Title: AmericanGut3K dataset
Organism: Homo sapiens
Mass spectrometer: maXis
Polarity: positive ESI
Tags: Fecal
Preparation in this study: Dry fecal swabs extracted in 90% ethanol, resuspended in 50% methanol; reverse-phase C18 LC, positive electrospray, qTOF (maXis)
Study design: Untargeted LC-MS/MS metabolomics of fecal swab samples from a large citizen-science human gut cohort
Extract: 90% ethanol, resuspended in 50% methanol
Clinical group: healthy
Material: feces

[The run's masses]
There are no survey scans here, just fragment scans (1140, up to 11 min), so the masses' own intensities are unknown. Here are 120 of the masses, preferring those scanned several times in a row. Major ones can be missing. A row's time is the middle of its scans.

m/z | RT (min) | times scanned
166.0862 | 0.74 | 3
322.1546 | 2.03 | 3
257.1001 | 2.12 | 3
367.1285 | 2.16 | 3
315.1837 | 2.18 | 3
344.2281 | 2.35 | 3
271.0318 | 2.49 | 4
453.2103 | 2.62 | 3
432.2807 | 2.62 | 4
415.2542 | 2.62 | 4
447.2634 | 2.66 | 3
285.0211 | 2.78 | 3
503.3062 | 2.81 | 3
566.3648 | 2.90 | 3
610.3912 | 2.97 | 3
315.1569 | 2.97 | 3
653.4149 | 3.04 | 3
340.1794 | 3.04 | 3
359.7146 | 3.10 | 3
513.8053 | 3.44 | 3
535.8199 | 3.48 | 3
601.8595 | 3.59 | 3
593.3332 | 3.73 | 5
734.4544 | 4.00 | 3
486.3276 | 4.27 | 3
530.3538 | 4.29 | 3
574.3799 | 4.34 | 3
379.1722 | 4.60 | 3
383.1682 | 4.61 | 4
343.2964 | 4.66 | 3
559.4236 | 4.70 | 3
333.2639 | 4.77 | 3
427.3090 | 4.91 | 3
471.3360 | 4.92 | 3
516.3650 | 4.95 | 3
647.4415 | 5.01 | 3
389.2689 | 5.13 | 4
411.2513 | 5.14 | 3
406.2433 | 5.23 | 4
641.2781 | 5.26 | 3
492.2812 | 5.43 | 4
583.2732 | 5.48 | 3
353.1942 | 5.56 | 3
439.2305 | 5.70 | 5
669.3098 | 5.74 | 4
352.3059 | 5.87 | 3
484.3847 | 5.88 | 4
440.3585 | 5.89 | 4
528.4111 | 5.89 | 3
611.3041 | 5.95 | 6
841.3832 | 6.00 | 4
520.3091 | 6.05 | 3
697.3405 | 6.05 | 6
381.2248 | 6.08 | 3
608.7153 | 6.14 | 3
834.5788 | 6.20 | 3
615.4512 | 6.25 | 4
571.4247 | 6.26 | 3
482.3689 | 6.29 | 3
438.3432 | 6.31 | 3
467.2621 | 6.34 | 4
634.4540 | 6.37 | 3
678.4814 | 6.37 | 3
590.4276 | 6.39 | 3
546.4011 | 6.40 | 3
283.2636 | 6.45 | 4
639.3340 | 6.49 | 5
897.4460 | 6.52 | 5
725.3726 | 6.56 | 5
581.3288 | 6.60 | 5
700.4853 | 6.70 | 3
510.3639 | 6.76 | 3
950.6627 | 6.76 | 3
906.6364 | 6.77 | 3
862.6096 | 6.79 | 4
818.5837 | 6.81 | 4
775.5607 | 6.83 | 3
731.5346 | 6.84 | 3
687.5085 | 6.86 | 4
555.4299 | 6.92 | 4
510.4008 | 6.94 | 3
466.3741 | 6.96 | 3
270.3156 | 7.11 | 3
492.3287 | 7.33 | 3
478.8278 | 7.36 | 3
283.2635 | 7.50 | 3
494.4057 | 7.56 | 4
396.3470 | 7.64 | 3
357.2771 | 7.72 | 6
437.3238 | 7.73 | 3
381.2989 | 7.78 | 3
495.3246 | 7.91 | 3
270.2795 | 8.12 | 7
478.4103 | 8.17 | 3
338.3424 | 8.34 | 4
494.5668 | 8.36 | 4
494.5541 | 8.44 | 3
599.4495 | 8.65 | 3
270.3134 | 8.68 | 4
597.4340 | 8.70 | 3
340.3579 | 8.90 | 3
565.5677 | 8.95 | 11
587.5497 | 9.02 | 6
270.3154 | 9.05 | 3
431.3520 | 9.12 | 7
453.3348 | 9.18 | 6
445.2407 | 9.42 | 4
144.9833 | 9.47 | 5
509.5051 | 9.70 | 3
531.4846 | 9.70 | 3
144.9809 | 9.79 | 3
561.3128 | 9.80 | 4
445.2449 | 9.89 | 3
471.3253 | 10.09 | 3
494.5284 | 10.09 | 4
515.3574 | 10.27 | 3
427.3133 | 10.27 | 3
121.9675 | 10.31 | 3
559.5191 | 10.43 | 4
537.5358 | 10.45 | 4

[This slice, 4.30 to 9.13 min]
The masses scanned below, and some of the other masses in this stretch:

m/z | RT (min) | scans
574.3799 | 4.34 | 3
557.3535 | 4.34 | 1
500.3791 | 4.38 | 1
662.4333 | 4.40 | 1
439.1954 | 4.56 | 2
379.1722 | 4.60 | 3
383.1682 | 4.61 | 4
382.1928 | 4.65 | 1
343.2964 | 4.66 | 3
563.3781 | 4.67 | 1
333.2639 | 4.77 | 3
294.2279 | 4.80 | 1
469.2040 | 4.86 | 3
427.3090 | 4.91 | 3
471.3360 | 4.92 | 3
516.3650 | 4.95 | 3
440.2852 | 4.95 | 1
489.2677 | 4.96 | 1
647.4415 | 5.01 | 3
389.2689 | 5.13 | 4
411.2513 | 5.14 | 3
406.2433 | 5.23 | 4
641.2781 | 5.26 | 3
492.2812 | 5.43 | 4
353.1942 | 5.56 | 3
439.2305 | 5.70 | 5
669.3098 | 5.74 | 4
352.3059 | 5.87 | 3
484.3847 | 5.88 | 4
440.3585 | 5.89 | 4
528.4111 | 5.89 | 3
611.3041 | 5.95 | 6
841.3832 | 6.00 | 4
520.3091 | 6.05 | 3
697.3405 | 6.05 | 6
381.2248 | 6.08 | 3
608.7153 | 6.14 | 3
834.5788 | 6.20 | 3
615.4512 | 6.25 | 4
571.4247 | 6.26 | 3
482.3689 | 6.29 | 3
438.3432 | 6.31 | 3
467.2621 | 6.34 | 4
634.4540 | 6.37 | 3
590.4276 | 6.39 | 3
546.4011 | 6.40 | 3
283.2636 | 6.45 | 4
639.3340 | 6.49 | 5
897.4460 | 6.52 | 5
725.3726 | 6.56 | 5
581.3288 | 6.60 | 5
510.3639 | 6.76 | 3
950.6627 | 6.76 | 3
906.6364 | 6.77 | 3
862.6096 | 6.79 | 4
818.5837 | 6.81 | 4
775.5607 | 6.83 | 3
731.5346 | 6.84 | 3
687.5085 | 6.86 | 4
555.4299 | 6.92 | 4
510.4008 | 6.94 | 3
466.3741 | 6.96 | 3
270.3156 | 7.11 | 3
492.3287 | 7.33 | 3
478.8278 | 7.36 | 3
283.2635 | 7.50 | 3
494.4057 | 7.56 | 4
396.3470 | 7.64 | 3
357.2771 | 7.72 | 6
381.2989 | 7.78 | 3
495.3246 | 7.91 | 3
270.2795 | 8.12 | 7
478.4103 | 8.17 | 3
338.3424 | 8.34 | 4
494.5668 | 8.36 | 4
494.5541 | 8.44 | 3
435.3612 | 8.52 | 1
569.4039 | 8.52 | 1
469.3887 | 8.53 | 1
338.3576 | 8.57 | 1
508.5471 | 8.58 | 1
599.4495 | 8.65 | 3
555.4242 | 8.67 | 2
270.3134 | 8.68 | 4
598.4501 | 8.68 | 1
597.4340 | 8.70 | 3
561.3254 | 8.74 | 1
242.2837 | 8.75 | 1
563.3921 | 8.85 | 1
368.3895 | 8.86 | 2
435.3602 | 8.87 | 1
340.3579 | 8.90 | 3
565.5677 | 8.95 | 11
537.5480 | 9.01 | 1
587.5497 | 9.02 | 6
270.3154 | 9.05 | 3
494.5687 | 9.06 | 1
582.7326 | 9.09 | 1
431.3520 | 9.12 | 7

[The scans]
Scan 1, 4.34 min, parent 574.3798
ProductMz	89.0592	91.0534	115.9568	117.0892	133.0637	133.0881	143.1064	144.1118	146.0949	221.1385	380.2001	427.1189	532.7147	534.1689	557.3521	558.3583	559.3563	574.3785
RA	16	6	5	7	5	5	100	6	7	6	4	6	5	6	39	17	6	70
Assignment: [M+NH4]+ of C26H52O12; best candidate, uncertain: CCCCCC(=O)OCCOCCOCCOCCOCCOCCOCCOCCOCCOCCO. Likely class: Fatty Acyls.
Possible structures for C26H52O12 [M+NH4]+ (probability):
CCCCCC(=O)OCCOCCOCCOCCOCCOCCOCCOCCOCCOCCO (0.65)
CCC(C)(C)C(=O)OCCOCCOCCOCCOCCOCCOCCOCCOCCOCCO (0.04)
none of these (0.31)
Annotated peaks:
89.0592 = C4H9O2+
91.0534 = C7H7+
133.0637 = C9H9O+
143.1064 = C8H15O2+
221.1385 = C10H21O5+
557.3521 = C26H53O12+
574.3785 = C26H56NO12+ precursor

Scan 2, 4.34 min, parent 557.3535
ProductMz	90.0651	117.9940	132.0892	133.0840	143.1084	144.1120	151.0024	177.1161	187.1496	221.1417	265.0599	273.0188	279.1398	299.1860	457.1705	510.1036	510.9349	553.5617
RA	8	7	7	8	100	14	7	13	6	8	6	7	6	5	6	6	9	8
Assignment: Appears at about the same time as scan 1, and the two masses fit one molecule, C26H52O12, as [M+NH4]+ there and [M+H]+ here. So this ion is probably C26H53O12+.

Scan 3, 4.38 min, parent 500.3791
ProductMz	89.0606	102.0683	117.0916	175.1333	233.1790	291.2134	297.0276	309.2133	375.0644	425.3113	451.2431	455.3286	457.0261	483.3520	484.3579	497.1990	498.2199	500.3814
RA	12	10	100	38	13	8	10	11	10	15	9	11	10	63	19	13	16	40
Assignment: [M+NH4]+ of C24H50O9; best candidate, uncertain: PPG (8), CC(O)COC(C)COC(C)COC(C)COC(C)COC(C)COC(C)COC(C)CO. Likely class: Organooxygen compounds.
Possible structures for C24H50O9 [M+NH4]+ (probability):
PPG (8), CC(O)COC(C)COC(C)COC(C)COC(C)COC(C)COC(C)COC(C)CO (0.60)
none of these (0.40)
Annotated peaks:
117.0916 = C6H13O2+
175.1333 = C9H19O3+
425.3113 = C21H45O8+
483.3520 = C24H51O9+
500.3814 = C24H54NO9+ precursor

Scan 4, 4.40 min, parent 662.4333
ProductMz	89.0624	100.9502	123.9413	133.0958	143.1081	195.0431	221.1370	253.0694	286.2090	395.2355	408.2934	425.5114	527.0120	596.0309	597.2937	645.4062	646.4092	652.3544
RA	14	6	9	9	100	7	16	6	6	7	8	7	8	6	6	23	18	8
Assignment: The ion is C30H64NO14+. A better scan would help confirm this.

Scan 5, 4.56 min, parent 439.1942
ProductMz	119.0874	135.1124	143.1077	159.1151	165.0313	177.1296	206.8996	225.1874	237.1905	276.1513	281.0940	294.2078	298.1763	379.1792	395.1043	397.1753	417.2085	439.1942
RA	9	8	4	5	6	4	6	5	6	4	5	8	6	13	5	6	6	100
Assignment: Ion formula probably C20H32NaO9+. A better scan would help confirm this.

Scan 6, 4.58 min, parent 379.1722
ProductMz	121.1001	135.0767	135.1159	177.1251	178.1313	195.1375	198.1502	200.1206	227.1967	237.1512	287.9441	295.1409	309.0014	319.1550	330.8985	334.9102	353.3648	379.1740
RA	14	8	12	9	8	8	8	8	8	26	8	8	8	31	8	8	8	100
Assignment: The ion is C18H28NaO7+. A better scan would help confirm this.

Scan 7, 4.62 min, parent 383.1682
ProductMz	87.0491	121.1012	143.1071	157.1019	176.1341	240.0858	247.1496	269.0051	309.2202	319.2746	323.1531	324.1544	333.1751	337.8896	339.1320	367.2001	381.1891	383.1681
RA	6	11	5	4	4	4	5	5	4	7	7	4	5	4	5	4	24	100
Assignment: Ion formula probably C17H28NaO8+. A better scan would help confirm this.

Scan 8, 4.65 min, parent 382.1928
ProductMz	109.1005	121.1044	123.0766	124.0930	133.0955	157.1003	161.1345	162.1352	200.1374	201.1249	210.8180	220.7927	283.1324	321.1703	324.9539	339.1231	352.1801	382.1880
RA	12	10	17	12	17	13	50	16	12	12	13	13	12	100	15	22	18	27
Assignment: Ion formula probably C22H25FN3O2+. A better scan would help confirm this.

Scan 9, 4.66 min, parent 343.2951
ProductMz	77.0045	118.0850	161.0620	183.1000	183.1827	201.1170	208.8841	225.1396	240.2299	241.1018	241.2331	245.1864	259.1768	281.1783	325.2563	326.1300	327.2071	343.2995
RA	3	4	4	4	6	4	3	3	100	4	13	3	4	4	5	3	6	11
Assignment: The ion is C19H39N2O3+. A better scan would help confirm this.

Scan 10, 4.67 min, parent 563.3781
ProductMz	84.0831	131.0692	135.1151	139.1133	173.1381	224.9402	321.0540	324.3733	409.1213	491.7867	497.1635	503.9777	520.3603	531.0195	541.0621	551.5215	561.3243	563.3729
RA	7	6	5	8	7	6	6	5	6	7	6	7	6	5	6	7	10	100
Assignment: Ion formula probably C27H56NaO10+. This ion alone may not settle the call.

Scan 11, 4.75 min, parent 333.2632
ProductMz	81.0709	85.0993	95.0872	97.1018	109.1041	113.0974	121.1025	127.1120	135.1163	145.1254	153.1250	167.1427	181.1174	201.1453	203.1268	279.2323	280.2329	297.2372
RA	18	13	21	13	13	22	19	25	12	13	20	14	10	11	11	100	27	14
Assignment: Ion formula probably C18H37O5+. A better scan would help confirm this.

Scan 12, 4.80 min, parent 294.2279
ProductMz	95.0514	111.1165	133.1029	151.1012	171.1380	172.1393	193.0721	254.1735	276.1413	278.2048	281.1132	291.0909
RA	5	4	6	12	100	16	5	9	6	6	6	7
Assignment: Ion formula probably C14H32NO5+. This ion alone may not settle the call. Some main peaks are unassigned, so the spectrum may be mixed.

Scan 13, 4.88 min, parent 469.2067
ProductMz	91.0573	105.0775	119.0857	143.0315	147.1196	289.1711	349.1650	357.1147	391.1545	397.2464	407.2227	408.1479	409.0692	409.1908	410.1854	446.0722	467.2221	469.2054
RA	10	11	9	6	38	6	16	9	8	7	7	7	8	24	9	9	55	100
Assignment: Ion formula probably C21H34NaO10+. A better scan would help confirm this. Some main peaks are unassigned, so the spectrum may be mixed.

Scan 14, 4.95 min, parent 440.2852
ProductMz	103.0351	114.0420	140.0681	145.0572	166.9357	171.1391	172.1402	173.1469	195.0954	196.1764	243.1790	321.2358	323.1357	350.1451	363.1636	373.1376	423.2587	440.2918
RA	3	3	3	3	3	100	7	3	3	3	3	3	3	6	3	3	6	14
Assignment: Ion formula probably C20H42NO9+. A better scan would help confirm this.

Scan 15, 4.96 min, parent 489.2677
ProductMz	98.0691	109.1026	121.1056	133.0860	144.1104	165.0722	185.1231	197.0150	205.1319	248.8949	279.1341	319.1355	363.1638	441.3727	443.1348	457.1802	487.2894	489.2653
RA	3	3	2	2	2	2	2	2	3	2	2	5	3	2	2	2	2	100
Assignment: Ion formula probably C22H42NaO10+. A better scan would help confirm this.

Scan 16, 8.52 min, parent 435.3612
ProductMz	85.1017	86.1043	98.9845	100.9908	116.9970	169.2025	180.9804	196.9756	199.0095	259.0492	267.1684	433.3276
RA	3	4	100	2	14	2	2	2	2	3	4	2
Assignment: [M+H]+ of C24H51O4P; best candidate, uncertain: Tris(2-ethylhexyl)phosphate, CCCCC(CC)COP(=O)(OCC(CC)CCCC)OCC(CC)CCCC. Likely class: Organic phosphoric acids and derivatives.
Possible structures for C24H51O4P [M+H]+ (probability):
Tris(2-ethylhexyl)phosphate, CCCCC(CC)COP(=O)(OCC(CC)CCCC)OCC(CC)CCCC (0.66)
dodecyl dihexyl phosphate, CCCCCCCCCCCCOP(=O)(OCCCCCC)OCCCCCC (0.05)
none of these (0.29)
Annotated peaks:
98.9845 = H4O4P+

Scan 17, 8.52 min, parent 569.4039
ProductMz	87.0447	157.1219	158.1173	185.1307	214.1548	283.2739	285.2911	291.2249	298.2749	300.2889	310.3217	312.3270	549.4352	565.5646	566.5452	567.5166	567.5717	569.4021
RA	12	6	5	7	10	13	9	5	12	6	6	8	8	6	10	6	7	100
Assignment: Ion formula probably C30H58NaO8+. A better scan would help confirm this.

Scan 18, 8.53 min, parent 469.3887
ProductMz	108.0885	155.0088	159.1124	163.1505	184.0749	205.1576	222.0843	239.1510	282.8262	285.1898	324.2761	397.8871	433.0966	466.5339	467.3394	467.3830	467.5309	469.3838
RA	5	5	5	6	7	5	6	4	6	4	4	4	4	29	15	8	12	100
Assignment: Ion formula probably C26H54NaO5+. This ion alone may not settle the call.

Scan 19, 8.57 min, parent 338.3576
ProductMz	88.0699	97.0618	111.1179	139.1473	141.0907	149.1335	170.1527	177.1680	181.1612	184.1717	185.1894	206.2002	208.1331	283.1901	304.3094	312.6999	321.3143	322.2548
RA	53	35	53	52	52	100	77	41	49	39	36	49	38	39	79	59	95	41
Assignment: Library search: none. No formula scored well.

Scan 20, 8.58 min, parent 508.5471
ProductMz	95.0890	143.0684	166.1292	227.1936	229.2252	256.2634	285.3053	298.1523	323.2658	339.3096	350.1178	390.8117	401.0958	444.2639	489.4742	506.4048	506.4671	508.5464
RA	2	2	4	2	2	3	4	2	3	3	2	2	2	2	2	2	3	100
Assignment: Ion formula probably C34H70NO+. A better scan would help confirm this.

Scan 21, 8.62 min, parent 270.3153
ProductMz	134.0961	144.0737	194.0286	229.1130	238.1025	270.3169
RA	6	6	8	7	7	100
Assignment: The ion is C18H40N+.

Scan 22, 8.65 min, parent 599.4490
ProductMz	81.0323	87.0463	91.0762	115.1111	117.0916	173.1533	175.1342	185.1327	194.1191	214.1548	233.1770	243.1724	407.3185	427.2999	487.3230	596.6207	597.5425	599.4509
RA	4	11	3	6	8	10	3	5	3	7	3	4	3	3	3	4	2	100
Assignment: Ion formula probably C32H64NaO8+. A better scan would help confirm this.

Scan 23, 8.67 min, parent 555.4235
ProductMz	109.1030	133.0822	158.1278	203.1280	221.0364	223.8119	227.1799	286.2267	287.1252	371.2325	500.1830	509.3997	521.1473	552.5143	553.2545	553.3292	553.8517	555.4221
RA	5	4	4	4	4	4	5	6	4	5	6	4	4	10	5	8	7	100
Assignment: The ion is C30H60NaO7+. A better scan would help confirm this.

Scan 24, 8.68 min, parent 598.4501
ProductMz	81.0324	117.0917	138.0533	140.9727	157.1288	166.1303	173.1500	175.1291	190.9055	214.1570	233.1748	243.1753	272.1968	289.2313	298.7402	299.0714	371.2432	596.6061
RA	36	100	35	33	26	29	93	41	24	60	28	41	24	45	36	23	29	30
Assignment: Ion formula probably C30H64NO10+. A better scan would help confirm this.

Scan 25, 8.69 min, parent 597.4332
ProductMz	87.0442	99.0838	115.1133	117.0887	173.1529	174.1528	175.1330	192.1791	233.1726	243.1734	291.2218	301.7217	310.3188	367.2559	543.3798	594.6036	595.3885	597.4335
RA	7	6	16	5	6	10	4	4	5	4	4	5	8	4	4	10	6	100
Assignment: Ion formula probably C32H62NaO8+. This ion alone may not settle the call.

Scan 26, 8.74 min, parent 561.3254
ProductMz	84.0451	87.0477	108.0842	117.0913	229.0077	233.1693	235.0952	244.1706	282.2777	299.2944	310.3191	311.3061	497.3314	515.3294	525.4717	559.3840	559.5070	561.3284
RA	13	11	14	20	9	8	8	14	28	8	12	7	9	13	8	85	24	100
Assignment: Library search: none. No formula scored well. Small ions: 117.0913 C6H13O2+, 84.0451 C4H6NO+.

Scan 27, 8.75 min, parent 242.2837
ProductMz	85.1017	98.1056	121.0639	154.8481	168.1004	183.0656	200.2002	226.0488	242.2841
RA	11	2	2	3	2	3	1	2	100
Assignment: The ion is C16H36N+.

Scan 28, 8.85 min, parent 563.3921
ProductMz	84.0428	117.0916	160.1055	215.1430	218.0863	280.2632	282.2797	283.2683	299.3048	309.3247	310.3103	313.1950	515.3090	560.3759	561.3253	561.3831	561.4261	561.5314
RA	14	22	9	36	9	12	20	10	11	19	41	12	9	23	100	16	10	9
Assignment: Ion formula probably C33H55O7+. A better scan would help confirm this.

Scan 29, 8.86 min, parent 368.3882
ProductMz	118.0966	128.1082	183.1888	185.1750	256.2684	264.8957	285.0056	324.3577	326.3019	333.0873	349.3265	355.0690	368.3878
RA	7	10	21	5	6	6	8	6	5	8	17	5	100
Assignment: Ion formula probably C24H50NO+. A better scan would help confirm this.

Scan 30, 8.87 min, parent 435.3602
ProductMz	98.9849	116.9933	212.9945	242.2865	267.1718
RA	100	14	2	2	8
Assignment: [M+H]+ of C24H51O4P; best candidate, uncertain: Tris(2-ethylhexyl)phosphate, CCCCC(CC)COP(=O)(OCC(CC)CCCC)OCC(CC)CCCC. Likely class: Organic phosphoric acids and derivatives.
Possible structures for C24H51O4P [M+H]+ (probability):
Tris(2-ethylhexyl)phosphate, CCCCC(CC)COP(=O)(OCC(CC)CCCC)OCC(CC)CCCC (0.68)
dodecyl dihexyl phosphate, CCCCCCCCCCCCOP(=O)(OCCCCCC)OCCCCCC (0.05)
none of these (0.27)
Annotated peaks:
98.9849 = H4O4P+
267.1718 = C12H28O4P+

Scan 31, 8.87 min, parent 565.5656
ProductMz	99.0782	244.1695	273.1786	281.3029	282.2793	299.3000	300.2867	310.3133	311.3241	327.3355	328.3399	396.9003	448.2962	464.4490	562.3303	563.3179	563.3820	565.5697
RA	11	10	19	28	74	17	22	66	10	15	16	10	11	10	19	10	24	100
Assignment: Ion formula probably C36H73N2O2+.

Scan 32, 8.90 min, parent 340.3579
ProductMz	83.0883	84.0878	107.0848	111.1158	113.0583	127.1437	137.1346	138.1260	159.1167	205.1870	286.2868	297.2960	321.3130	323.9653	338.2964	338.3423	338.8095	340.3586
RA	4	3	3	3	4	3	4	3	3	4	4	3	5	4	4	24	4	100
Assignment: The ion is C22H46NO+. A better scan would help confirm this.

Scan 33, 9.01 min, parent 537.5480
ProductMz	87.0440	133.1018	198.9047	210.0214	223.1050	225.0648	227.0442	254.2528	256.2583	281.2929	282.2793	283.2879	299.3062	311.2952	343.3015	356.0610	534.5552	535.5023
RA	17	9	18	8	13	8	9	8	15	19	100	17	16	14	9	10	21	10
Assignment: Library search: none. No formula scored well. Small ions: 133.1018 C10H13+, 87.0440 C4H7O2+.

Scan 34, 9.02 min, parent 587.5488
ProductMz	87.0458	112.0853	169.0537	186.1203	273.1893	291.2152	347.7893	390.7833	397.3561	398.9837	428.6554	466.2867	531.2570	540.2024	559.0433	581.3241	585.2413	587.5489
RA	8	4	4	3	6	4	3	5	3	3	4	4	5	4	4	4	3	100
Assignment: The ion is C36H72N2NaO2+. This ion alone may not settle the call.

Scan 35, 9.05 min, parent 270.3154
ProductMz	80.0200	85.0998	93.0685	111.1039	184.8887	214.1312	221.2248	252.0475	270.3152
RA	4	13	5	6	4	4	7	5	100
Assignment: The ion is C18H40N+. A better scan would help confirm this.

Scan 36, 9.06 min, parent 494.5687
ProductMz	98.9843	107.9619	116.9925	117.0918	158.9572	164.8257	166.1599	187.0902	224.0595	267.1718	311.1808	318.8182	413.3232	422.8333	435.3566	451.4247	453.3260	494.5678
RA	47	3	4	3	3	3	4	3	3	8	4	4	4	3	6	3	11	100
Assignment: Ion formula probably C34H72N+. A better scan would help confirm this.

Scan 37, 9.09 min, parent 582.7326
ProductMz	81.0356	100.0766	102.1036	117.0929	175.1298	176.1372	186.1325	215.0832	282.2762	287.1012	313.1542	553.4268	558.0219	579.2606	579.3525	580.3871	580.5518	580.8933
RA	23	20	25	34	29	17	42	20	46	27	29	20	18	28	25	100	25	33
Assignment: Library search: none. No formula scored well.

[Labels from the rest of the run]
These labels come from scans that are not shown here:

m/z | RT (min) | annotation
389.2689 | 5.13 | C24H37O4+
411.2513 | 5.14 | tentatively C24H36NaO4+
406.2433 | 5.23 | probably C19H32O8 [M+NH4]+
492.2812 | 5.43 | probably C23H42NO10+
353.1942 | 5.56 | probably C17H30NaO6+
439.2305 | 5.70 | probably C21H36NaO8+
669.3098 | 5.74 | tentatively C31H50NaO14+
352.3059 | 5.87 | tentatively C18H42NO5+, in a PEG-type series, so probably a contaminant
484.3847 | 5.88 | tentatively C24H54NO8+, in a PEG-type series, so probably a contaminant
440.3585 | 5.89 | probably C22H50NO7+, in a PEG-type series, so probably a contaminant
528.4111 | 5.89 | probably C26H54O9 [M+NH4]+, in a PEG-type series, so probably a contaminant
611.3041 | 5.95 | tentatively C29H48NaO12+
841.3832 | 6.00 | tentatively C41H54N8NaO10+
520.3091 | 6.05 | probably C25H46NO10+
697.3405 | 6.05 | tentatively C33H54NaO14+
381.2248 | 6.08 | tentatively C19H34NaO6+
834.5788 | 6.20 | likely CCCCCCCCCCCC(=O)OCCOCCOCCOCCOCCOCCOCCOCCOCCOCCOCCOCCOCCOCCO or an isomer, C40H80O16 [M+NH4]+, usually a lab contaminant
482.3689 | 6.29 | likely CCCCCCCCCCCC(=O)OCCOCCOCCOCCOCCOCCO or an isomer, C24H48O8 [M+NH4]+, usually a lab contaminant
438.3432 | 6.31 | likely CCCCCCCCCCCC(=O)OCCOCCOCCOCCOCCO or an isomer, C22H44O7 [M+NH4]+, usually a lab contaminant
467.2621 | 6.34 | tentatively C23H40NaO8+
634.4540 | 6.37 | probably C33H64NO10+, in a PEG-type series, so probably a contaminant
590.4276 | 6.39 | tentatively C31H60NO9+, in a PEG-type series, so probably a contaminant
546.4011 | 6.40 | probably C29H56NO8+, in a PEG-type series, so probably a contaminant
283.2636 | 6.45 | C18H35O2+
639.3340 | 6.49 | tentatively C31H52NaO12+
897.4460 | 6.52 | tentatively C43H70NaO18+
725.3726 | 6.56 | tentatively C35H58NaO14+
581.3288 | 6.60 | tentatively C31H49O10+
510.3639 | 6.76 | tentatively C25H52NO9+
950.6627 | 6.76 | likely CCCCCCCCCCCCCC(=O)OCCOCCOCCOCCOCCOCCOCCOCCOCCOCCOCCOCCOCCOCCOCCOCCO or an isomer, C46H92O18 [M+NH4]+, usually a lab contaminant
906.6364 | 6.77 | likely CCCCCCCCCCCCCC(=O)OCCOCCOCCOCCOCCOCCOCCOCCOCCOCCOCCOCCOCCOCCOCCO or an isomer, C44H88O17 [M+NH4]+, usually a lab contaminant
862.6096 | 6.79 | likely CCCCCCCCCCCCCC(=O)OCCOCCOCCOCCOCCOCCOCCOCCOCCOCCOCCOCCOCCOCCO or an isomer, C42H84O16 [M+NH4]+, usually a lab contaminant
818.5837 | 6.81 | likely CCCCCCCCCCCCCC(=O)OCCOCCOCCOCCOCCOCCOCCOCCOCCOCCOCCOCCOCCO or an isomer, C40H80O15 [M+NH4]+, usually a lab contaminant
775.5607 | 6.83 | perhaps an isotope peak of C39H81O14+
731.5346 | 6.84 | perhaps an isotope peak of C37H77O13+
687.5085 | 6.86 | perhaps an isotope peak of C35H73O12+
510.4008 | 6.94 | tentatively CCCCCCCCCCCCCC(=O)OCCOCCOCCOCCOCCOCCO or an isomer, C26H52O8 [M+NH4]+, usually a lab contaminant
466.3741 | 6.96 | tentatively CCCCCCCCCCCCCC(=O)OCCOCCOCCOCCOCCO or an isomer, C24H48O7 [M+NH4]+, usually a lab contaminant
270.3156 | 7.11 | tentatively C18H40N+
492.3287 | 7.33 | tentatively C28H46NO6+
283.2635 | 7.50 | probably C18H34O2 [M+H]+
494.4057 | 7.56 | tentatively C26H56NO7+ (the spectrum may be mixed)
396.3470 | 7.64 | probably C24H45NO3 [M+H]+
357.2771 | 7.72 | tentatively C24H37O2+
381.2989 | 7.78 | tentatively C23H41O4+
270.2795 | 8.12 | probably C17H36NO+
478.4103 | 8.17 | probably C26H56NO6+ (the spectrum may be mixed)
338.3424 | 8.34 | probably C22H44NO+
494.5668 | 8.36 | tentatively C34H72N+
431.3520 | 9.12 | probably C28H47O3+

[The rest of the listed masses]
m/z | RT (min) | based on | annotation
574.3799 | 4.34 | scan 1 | tentatively CCCCCC(=O)OCCOCCOCCOCCOCCOCCOCCOCCOCCOCCO, C26H52O12 [M+NH4]+, usually a lab contaminant
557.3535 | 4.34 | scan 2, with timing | probably [M+H]+ of the molecule that gives 574.3799 (tentatively CCCCCC(=O)OCCOCCOCCOCCOCCOCCOCCOCCOCCOCCO), usually a lab contaminant
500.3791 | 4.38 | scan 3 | tentatively PPG (8), C24H50O9 [M+NH4]+, usually a lab contaminant
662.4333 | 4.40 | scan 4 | probably C30H64NO14+
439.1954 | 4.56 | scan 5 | tentatively C20H32NaO9+
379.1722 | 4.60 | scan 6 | probably C18H28NaO7+
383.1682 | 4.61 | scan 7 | tentatively C17H28NaO8+
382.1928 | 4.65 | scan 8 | tentatively C22H25FN3O2+
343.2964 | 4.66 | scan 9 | probably C19H39N2O3+
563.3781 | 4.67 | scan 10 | tentatively C27H56NaO10+
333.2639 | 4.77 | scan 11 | tentatively C18H37O5+
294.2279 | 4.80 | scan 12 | tentatively C14H32NO5+ (the spectrum may be mixed)
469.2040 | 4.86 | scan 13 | tentatively C21H34NaO10+ (the spectrum may be mixed)
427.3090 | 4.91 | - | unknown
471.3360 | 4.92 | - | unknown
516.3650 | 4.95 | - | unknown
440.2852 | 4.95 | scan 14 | tentatively C20H42NO9+
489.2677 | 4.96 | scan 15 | tentatively C22H42NaO10+
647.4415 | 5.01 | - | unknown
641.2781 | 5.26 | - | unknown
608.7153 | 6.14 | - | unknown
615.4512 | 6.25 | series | likely a PEG-type polymer or detergent, one of a series 44.026 Da apart in neutral mass
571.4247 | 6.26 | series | likely a PEG-type polymer or detergent, one of a series 44.026 Da apart in neutral mass
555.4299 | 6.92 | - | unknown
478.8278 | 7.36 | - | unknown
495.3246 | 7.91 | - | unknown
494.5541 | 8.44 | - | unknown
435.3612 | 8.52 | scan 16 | tentatively Tris(2-ethylhexyl)phosphate, C24H51O4P [M+H]+, usually a lab contaminant
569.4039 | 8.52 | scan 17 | tentatively C30H58NaO8+
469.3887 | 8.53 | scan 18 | tentatively C26H54NaO5+
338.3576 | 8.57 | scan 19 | unknown
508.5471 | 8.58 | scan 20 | tentatively C34H70NO+
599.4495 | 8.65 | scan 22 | tentatively C32H64NaO8+
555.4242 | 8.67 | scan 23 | probably C30H60NaO7+
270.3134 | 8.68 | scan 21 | probably C18H40N+
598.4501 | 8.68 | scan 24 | tentatively C30H64NO10+
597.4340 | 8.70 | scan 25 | tentatively C32H62NaO8+
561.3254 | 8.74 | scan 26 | unknown
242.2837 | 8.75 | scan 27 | probably C16H36N+
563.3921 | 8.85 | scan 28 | tentatively C33H55O7+
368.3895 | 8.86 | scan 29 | tentatively C24H50NO+
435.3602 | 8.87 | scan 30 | tentatively Tris(2-ethylhexyl)phosphate, C24H51O4P [M+H]+, usually a lab contaminant
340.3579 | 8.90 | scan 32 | probably C22H46NO+
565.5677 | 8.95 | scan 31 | tentatively C36H73N2O2+
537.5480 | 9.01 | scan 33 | unknown
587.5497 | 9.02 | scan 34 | probably C36H72N2NaO2+
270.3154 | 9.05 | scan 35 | probably C18H40N+
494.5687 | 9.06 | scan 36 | tentatively C34H72N+
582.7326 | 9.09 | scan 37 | unknown

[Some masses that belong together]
- At 4.34 min, 2 masses probably come from one molecule, tentatively CCCCCC(=O)OCCOCCOCCOCCOCCOCCOCCOCCOCCOCCO (C26H52O12), usually a lab contaminant: 574.3799 [M+NH4]+ and 557.3535 [M+H]+.